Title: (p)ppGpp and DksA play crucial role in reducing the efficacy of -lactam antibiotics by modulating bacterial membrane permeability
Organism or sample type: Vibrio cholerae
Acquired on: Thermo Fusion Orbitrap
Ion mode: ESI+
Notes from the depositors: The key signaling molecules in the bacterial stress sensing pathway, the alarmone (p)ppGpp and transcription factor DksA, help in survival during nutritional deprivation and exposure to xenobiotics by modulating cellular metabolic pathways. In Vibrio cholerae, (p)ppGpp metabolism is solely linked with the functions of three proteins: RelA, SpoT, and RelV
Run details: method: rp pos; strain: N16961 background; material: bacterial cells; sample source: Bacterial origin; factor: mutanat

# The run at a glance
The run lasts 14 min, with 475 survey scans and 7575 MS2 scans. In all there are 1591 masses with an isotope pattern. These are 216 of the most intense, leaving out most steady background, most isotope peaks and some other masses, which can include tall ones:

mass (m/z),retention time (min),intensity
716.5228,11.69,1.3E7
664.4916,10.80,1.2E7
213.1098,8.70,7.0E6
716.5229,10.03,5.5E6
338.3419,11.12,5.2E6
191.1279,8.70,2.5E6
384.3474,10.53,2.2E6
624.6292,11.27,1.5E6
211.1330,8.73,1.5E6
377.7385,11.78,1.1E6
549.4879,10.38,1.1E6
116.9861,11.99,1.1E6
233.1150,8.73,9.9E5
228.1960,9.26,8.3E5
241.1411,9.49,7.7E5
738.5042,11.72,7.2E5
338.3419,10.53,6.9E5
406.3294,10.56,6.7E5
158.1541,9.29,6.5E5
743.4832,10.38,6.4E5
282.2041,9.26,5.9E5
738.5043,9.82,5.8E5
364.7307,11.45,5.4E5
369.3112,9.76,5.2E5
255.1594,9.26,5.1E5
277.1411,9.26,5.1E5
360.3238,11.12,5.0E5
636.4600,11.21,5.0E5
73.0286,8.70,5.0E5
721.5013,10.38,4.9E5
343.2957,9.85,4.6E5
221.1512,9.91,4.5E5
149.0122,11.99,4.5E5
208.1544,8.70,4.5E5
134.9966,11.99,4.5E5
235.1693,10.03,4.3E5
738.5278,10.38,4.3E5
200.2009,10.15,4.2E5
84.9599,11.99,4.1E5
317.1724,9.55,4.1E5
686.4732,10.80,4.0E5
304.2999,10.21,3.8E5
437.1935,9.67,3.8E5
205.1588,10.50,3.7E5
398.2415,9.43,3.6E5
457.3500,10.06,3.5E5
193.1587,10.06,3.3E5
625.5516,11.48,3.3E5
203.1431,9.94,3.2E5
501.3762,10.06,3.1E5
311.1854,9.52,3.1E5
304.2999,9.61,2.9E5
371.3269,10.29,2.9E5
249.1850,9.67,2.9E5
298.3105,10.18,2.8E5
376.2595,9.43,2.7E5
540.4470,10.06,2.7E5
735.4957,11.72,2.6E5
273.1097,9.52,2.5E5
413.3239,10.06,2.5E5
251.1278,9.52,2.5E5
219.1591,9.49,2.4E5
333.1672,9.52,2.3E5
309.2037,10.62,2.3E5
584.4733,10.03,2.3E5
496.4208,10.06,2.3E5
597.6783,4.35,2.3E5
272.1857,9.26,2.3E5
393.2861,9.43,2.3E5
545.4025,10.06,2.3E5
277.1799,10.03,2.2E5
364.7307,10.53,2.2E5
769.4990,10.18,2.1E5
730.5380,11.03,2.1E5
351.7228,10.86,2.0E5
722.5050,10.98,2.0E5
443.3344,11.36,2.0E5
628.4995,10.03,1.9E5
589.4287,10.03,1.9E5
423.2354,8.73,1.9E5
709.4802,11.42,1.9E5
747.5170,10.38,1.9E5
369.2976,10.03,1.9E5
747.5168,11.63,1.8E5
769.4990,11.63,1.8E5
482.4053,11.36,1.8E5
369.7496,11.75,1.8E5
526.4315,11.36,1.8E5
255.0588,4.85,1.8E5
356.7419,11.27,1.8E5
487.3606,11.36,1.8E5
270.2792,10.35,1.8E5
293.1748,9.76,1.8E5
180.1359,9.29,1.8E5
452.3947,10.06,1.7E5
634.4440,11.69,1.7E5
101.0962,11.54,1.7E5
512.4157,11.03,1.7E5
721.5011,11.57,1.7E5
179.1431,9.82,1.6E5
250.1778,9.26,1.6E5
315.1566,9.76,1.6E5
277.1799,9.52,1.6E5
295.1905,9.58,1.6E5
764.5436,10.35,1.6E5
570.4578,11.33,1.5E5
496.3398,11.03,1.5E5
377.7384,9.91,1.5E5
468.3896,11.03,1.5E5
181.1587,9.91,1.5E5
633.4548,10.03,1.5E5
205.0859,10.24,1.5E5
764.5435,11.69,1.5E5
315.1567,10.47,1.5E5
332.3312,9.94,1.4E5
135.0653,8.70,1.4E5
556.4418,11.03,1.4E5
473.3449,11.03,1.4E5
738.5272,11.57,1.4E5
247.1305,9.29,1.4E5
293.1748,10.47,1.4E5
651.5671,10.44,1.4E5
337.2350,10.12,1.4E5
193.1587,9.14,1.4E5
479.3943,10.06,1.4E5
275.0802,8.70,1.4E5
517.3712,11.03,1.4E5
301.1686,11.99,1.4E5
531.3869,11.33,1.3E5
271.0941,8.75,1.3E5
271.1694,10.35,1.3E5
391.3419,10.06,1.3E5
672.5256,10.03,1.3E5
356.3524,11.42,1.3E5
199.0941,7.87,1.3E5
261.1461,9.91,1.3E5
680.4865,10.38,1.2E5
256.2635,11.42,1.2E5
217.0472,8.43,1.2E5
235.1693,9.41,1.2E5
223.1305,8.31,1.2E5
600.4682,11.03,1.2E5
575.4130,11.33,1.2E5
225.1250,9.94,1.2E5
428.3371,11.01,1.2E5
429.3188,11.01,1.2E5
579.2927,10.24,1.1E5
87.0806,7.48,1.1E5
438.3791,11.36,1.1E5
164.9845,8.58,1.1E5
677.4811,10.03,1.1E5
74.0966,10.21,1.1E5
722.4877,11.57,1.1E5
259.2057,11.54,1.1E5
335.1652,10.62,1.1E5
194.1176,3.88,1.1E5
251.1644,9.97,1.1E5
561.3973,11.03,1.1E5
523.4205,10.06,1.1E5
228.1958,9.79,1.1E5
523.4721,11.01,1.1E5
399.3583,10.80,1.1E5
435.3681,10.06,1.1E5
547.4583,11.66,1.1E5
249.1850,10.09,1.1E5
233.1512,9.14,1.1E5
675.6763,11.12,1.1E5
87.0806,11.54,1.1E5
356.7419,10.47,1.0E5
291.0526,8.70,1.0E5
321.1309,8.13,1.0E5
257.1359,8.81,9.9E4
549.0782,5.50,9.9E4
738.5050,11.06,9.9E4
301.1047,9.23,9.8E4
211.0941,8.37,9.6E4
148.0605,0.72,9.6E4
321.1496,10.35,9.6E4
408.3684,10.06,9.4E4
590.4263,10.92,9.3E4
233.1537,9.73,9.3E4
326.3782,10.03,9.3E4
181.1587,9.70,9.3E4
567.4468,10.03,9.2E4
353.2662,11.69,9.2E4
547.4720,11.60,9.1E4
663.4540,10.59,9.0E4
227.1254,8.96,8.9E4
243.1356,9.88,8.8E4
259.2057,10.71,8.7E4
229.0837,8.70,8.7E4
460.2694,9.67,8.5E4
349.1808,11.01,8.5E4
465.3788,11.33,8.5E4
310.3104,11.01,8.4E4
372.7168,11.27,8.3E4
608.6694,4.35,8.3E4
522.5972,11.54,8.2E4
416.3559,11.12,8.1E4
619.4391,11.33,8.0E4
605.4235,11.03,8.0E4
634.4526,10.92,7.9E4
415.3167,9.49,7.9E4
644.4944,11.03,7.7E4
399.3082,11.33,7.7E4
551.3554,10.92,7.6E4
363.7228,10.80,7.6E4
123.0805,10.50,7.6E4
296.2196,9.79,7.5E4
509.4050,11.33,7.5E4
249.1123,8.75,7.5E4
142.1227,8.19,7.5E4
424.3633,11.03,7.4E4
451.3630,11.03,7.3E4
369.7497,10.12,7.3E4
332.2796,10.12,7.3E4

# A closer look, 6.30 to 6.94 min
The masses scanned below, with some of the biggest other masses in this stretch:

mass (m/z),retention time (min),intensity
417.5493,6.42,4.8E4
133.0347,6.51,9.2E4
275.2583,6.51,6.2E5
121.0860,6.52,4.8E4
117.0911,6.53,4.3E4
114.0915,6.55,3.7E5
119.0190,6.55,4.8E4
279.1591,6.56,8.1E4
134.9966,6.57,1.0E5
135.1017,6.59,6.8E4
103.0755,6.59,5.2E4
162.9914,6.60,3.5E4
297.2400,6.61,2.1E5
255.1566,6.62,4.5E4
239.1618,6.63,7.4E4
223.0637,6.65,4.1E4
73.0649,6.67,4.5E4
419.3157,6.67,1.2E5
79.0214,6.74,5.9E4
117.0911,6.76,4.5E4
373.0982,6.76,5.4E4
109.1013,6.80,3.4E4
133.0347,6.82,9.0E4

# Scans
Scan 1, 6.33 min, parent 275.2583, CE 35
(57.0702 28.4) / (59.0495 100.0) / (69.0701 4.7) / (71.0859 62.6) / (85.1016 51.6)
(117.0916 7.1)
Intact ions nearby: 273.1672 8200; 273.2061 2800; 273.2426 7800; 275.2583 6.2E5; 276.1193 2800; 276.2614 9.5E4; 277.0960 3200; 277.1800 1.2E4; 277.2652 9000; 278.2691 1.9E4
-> Likely formula C16H34O3 ([M+H]+, ion C16H35O3+). (p = 0.99).
Annotated peaks: 117.0916: C6H13O2+; 85.1016: C6H13+; 71.0859: C5H11+; 69.0701: C5H9+; 59.0495: C3H7O+; 57.0702: C4H9+
Candidates for C16H34O3 [M+H]+, with the chance of each: 1-(1-decoxypropan-2-yloxy)propan-2-ol, CCCCCCCCCCOCC(C)OCC(C)O 11%; CC(C)CCCC(C)CCOCC(C)OCC(C)O (in silico) 8%; something else 81%

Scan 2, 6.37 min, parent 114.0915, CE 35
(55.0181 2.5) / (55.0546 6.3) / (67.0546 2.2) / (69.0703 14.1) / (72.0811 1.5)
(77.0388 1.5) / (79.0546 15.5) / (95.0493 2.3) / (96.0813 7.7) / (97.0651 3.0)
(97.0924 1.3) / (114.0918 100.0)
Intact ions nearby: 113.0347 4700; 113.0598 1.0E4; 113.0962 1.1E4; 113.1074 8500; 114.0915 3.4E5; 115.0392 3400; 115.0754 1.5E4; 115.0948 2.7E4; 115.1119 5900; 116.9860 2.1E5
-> Composition C6H12NO+; not identified further. (p = 1.00).
Annotated peaks: 114.0918: C6H12NO+ (precursor); 97.0651: C6H9O+; 96.0813: C6H10N+; 79.0546: C6H7+; 72.0811: C4H10N+; 69.0703: C5H9+; 67.0546: C5H7+; 55.0546: C4H7+; 55.0181: C3H3O+

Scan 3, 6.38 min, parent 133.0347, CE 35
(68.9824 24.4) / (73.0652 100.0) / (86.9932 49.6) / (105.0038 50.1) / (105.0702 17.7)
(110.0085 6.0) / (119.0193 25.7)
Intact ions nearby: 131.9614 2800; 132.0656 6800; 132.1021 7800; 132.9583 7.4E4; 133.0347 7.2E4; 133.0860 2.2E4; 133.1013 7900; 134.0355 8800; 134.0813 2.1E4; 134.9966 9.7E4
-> Reads as magnesium adduct ion (MgC3H9O4+). (p = 0.97) The spectrum may be mixed.

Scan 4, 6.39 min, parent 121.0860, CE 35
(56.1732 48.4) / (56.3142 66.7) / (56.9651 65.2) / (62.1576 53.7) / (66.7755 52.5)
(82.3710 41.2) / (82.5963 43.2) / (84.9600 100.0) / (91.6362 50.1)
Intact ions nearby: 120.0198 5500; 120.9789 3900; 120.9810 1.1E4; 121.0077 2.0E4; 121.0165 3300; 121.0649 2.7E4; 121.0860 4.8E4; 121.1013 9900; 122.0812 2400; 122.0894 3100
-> Ion formula probably C5H13O3+. Some main peaks are unassigned, so the spectrum may be mixed. The spectrum may be mixed.

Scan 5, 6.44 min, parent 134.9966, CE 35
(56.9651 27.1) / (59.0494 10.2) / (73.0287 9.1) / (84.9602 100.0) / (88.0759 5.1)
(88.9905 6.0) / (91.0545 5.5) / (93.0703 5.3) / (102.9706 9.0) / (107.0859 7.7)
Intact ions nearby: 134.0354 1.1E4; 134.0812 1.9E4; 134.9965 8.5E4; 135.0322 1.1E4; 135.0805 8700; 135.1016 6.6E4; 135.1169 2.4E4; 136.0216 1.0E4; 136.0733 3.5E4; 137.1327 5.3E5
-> Reads as calcium adduct ion (CaC2H7O4+). (p = 0.78) The spectrum may be mixed.

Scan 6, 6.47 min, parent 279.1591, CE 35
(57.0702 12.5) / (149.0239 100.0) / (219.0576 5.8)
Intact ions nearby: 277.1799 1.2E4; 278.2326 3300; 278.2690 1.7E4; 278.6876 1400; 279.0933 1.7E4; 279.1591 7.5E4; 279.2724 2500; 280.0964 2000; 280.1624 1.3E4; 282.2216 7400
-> [M+H]+ of C16H22O4; probably Dibutyl phthalate, CCCCOC(=O)c1ccccc1C(=O)OCCCC or a near isomer. (p = 0.82).
Annotated peaks: 149.0239: C8H5O3+; 57.0702: C4H9+

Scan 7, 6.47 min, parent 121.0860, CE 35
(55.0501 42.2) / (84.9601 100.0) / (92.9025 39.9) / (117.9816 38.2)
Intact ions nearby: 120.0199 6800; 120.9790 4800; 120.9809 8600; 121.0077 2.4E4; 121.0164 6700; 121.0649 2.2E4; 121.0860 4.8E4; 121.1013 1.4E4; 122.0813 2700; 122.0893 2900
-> Ion formula probably C5H13O3+. This scan alone may not settle the call. Some main peaks are unassigned, so the spectrum may be mixed. The spectrum may be mixed.

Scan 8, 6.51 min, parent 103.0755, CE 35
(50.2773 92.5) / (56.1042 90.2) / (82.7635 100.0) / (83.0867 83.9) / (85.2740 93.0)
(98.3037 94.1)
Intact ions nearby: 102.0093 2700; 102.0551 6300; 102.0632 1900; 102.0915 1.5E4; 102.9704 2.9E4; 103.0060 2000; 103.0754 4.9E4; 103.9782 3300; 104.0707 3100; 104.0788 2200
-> Ion formula probably C5H11O2+. This scan alone may not settle the call. Some main peaks are unassigned, so the spectrum may be mixed.

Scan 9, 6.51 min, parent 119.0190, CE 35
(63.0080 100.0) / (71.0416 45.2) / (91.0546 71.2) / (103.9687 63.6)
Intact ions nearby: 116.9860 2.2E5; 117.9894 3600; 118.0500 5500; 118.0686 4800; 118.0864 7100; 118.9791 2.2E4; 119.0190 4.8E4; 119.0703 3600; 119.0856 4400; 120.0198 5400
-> Reads as magnesium adduct ion (MgC2H7O4+). This scan alone may not settle the call. (p = 0.71)

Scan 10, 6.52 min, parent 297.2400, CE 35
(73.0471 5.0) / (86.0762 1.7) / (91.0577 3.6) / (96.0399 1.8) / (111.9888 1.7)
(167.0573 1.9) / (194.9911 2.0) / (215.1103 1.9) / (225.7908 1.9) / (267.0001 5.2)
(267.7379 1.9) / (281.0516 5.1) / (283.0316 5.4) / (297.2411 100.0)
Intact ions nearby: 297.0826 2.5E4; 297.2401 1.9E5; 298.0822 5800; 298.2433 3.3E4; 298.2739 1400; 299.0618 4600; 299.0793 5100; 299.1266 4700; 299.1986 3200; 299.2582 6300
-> Composition C16H34NaO3+; not identified further. Another ion of the same compound would help confirm this.

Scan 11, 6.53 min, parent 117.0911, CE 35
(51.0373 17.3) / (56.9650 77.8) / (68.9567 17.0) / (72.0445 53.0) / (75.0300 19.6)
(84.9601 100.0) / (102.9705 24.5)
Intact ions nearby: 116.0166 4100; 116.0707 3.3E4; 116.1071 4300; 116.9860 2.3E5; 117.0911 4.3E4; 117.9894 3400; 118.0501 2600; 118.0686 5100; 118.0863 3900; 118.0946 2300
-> Likely formula C6H12O2 ([M+H]+, ion C6H13O2+). Some main peaks are unassigned, so the spectrum may be mixed. The spectrum may be mixed.

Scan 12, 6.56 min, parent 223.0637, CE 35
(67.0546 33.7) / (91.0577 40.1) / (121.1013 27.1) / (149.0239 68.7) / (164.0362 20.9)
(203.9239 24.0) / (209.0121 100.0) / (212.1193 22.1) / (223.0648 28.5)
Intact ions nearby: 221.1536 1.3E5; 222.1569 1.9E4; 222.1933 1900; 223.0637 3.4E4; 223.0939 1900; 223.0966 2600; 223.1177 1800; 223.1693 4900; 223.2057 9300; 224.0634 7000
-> Small ions: 67.0546 C5H7+. No confident formula. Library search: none.

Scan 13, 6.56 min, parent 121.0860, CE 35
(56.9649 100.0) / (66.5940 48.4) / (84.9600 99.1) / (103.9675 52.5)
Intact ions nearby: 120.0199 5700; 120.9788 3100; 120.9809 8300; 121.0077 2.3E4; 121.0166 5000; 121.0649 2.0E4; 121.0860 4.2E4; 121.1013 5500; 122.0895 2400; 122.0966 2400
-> Composition C5H13O3+; not identified further. This scan alone may not settle the call. Some main peaks are unassigned, so the spectrum may be mixed. The spectrum may be mixed.

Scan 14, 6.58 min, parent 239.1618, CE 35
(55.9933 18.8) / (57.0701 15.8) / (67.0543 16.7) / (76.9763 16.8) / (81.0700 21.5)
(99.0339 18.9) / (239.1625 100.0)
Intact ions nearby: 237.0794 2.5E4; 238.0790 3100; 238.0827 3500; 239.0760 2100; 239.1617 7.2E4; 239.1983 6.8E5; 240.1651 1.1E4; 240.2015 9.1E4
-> [M+Na]+ of C12H24O3; a weak lead is 12-Hydroxy lauric acid, O=C(O)CCCCCCCCCCCO or something close to it. The spectrum may be mixed.

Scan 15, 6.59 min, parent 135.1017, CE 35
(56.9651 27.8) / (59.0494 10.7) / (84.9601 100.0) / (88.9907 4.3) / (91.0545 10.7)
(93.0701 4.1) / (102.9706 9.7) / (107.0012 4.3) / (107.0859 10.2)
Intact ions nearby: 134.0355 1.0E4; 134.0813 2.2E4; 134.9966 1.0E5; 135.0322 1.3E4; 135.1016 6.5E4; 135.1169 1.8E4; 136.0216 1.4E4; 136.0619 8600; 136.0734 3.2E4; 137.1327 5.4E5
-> Ion formula probably C6H15O3+. Some main peaks are unassigned, so the spectrum may be mixed. The spectrum may be mixed.

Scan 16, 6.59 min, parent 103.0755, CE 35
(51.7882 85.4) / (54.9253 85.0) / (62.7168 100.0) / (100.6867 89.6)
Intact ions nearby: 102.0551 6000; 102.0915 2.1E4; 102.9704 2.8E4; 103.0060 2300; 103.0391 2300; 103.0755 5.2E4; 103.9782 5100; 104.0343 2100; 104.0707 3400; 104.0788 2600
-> Ion formula probably C5H11O2+. This scan alone may not settle the call. Some main peaks are unassigned, so the spectrum may be mixed.

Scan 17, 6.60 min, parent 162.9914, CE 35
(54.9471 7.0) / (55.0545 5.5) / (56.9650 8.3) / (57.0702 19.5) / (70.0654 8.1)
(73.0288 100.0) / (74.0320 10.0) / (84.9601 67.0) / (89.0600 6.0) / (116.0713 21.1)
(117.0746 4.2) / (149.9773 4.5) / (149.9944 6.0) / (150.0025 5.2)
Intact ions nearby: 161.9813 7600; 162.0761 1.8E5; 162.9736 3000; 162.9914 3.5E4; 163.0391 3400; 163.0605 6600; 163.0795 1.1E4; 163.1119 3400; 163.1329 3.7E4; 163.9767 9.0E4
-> No confident formula. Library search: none. The spectrum may be mixed.

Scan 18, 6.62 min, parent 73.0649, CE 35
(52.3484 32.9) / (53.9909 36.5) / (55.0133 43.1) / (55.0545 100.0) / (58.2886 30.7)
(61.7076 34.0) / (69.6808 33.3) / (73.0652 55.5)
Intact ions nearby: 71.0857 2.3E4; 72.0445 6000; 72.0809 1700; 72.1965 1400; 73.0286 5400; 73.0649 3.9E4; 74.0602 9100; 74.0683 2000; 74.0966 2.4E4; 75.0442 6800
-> Likely formula C4H8O ([M+H]+, ion C4H9O+). Some main peaks are unassigned, so the spectrum may be mixed.

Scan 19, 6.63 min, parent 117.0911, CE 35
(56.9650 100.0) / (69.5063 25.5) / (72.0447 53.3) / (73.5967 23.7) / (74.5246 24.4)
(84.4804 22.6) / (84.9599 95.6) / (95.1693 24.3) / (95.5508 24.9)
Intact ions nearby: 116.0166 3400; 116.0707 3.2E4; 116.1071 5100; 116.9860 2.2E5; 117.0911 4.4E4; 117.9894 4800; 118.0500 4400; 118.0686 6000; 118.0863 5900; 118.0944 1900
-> Likely formula C6H12O2 ([M+H]+, ion C6H13O2+). Some main peaks are unassigned, so the spectrum may be mixed. The spectrum may be mixed.

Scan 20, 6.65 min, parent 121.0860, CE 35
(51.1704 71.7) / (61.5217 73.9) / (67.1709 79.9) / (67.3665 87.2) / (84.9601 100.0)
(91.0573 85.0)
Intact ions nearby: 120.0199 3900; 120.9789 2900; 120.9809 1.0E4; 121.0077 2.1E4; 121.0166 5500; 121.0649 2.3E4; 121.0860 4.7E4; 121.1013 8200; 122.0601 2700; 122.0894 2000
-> Ion formula probably C5H13O3+. This scan alone may not settle the call. Some main peaks are unassigned, so the spectrum may be mixed. The spectrum may be mixed.

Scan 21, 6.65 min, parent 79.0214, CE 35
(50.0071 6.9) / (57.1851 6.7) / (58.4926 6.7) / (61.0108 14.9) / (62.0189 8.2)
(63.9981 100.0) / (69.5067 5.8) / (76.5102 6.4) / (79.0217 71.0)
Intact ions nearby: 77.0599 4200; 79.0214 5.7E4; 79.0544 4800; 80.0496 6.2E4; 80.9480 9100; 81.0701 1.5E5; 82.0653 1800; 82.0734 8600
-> Dimethyl sulfoxide, C[S+](C)[O-]; C2H6OS, [M+H]+. No standard was run. (p = 0.90).
Annotated peaks: 79.0217: C2H7OS+ (precursor); 61.0108: C2H5S+
Candidates for C2H6OS [M+H]+, with the chance of each: Dimethyl sulfoxide, C[S+](C)[O-] 90%; something else 10%

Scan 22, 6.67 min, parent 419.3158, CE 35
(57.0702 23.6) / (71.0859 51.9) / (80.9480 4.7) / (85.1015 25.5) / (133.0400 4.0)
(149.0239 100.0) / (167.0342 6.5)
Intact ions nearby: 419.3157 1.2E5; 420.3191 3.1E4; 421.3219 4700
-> Formula candidates: C26H43O4+ 0.86. Top candidate: [M+H]+ of C26H42O4. Assuming C26H43O4+: assigned product ions: 167.0342 C8H7O4+, 149.0239 C8H5O3+, 85.1015 C6H13+, 71.0859 C5H11+, 57.0702 C4H9+. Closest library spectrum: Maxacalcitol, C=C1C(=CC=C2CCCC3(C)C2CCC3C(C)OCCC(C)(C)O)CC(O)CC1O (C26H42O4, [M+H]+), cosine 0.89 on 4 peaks; too weak to name it.

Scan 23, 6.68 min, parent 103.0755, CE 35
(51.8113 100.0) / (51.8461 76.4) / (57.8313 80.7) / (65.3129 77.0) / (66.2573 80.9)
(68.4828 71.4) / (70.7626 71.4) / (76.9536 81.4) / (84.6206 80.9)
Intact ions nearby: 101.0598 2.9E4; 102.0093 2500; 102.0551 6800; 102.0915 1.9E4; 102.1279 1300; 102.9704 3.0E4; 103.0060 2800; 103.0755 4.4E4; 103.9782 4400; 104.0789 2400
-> Ion formula probably C5H11O2+. This scan alone may not settle the call. Some main peaks are unassigned, so the spectrum may be mixed.

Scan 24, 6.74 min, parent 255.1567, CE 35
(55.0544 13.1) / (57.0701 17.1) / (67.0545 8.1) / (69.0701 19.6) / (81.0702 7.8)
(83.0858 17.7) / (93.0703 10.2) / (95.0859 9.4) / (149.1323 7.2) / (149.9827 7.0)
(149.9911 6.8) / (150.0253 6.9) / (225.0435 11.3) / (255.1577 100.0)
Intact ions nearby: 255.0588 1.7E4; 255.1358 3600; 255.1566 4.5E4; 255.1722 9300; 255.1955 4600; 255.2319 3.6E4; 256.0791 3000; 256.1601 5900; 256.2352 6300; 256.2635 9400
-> Composition C12H24NaO4+; not identified further. Another ion of the same compound would help confirm this. (p = 0.96).
Annotated peaks: 255.1577: C12H24NaO4+ (precursor); 149.1323: C11H17+; 95.0859: C7H11+; 93.0703: C7H9+; 83.0858: C6H11+; 81.0702: C6H9+; 69.0701: C5H9+; 67.0545: C5H7+; 57.0701: C4H9+; 55.0544: C4H7+

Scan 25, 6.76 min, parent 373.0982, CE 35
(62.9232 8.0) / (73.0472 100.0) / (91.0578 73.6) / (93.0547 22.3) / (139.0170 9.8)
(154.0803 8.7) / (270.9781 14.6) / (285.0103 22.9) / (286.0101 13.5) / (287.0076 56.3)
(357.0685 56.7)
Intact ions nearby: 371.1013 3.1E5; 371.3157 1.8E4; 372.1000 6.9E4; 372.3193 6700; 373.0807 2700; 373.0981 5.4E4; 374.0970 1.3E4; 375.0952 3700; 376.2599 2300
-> Reads as siloxane background ion. (p = 0.95)

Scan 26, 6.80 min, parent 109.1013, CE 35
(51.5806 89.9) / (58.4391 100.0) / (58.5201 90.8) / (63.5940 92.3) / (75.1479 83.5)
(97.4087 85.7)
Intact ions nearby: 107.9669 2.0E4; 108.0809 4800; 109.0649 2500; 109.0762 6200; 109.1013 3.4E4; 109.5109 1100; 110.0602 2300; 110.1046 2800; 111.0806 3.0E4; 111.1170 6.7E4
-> Composition C8H13+; not identified further. This scan alone may not settle the call. Some main peaks are unassigned, so the spectrum may be mixed.

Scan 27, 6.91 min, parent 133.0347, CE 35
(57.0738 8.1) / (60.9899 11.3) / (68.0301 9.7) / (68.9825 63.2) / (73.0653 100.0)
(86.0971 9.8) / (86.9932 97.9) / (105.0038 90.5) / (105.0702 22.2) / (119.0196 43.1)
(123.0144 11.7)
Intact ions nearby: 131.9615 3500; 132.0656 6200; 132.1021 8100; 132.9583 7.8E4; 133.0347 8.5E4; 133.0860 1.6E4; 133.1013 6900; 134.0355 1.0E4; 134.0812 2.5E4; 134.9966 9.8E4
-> Reads as magnesium adduct ion (MgC3H9O4+). (p = 0.97) The spectrum may be mixed.

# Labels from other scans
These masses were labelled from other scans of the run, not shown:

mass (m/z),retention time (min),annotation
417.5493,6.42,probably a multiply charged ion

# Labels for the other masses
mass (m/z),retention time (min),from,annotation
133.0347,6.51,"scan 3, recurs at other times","probably a magnesium adduct ion (perhaps background, or a peak's tail)"
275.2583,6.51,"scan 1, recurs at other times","probably C16H34O3 [M+H]+ (perhaps background, or a peak's tail)"
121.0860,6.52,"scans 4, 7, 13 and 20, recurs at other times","tentatively C5H13O3+ (the spectrum may be mixed) (perhaps background, or a peak's tail)"
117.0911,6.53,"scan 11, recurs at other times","probably C6H12O2 [M+H]+ (the spectrum may be mixed) (perhaps background, or a peak's tail)"
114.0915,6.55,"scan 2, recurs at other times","C6H12NO+ (perhaps background, or a peak's tail)"
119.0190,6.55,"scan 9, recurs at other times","probably a magnesium adduct ion (perhaps background, or a peak's tail)"
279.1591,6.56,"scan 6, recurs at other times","likely Dibutyl phthalate or an isomer, C16H22O4 [M+H]+, usually a lab contaminant (perhaps background, or a peak's tail)"
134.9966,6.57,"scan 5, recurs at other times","probably a calcium adduct ion (perhaps background, or a peak's tail)"
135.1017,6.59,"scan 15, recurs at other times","tentatively C6H15O3+ (the spectrum may be mixed) (perhaps background, or a peak's tail)"
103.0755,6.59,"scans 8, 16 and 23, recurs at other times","tentatively C5H11O2+ (the spectrum may be mixed) (perhaps background, or a peak's tail)"
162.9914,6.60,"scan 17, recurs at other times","unassigned (perhaps background, or a peak's tail)"
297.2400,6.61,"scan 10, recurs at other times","probably C16H34NaO3+ (perhaps background, or a peak's tail)"
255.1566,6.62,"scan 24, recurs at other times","probably C12H24NaO4+ (perhaps background, or a peak's tail)"
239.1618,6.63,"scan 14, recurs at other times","tentatively 12-Hydroxy lauric acid or an isomer, C12H24O3 [M+Na]+ (the spectrum may be mixed) (perhaps background, or a peak's tail)"
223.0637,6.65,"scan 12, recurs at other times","unassigned (perhaps background, or a peak's tail)"
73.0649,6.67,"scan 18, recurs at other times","probably C4H8O [M+H]+ (the spectrum may be mixed) (perhaps background, or a peak's tail)"
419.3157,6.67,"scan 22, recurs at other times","unassigned (perhaps background, or a peak's tail)"
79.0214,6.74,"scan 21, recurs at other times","Dimethyl sulfoxide, C2H6OS [M+H]+, usually a lab contaminant (perhaps background, or a peak's tail)"
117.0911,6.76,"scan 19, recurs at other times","probably C6H12O2 [M+H]+ (the spectrum may be mixed) (perhaps background, or a peak's tail)"
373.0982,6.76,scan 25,probably a siloxane background ion
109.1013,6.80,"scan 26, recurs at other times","probably C8H13+ (the spectrum may be mixed) (perhaps background, or a peak's tail)"
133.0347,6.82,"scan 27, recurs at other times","probably a magnesium adduct ion (perhaps background, or a peak's tail)"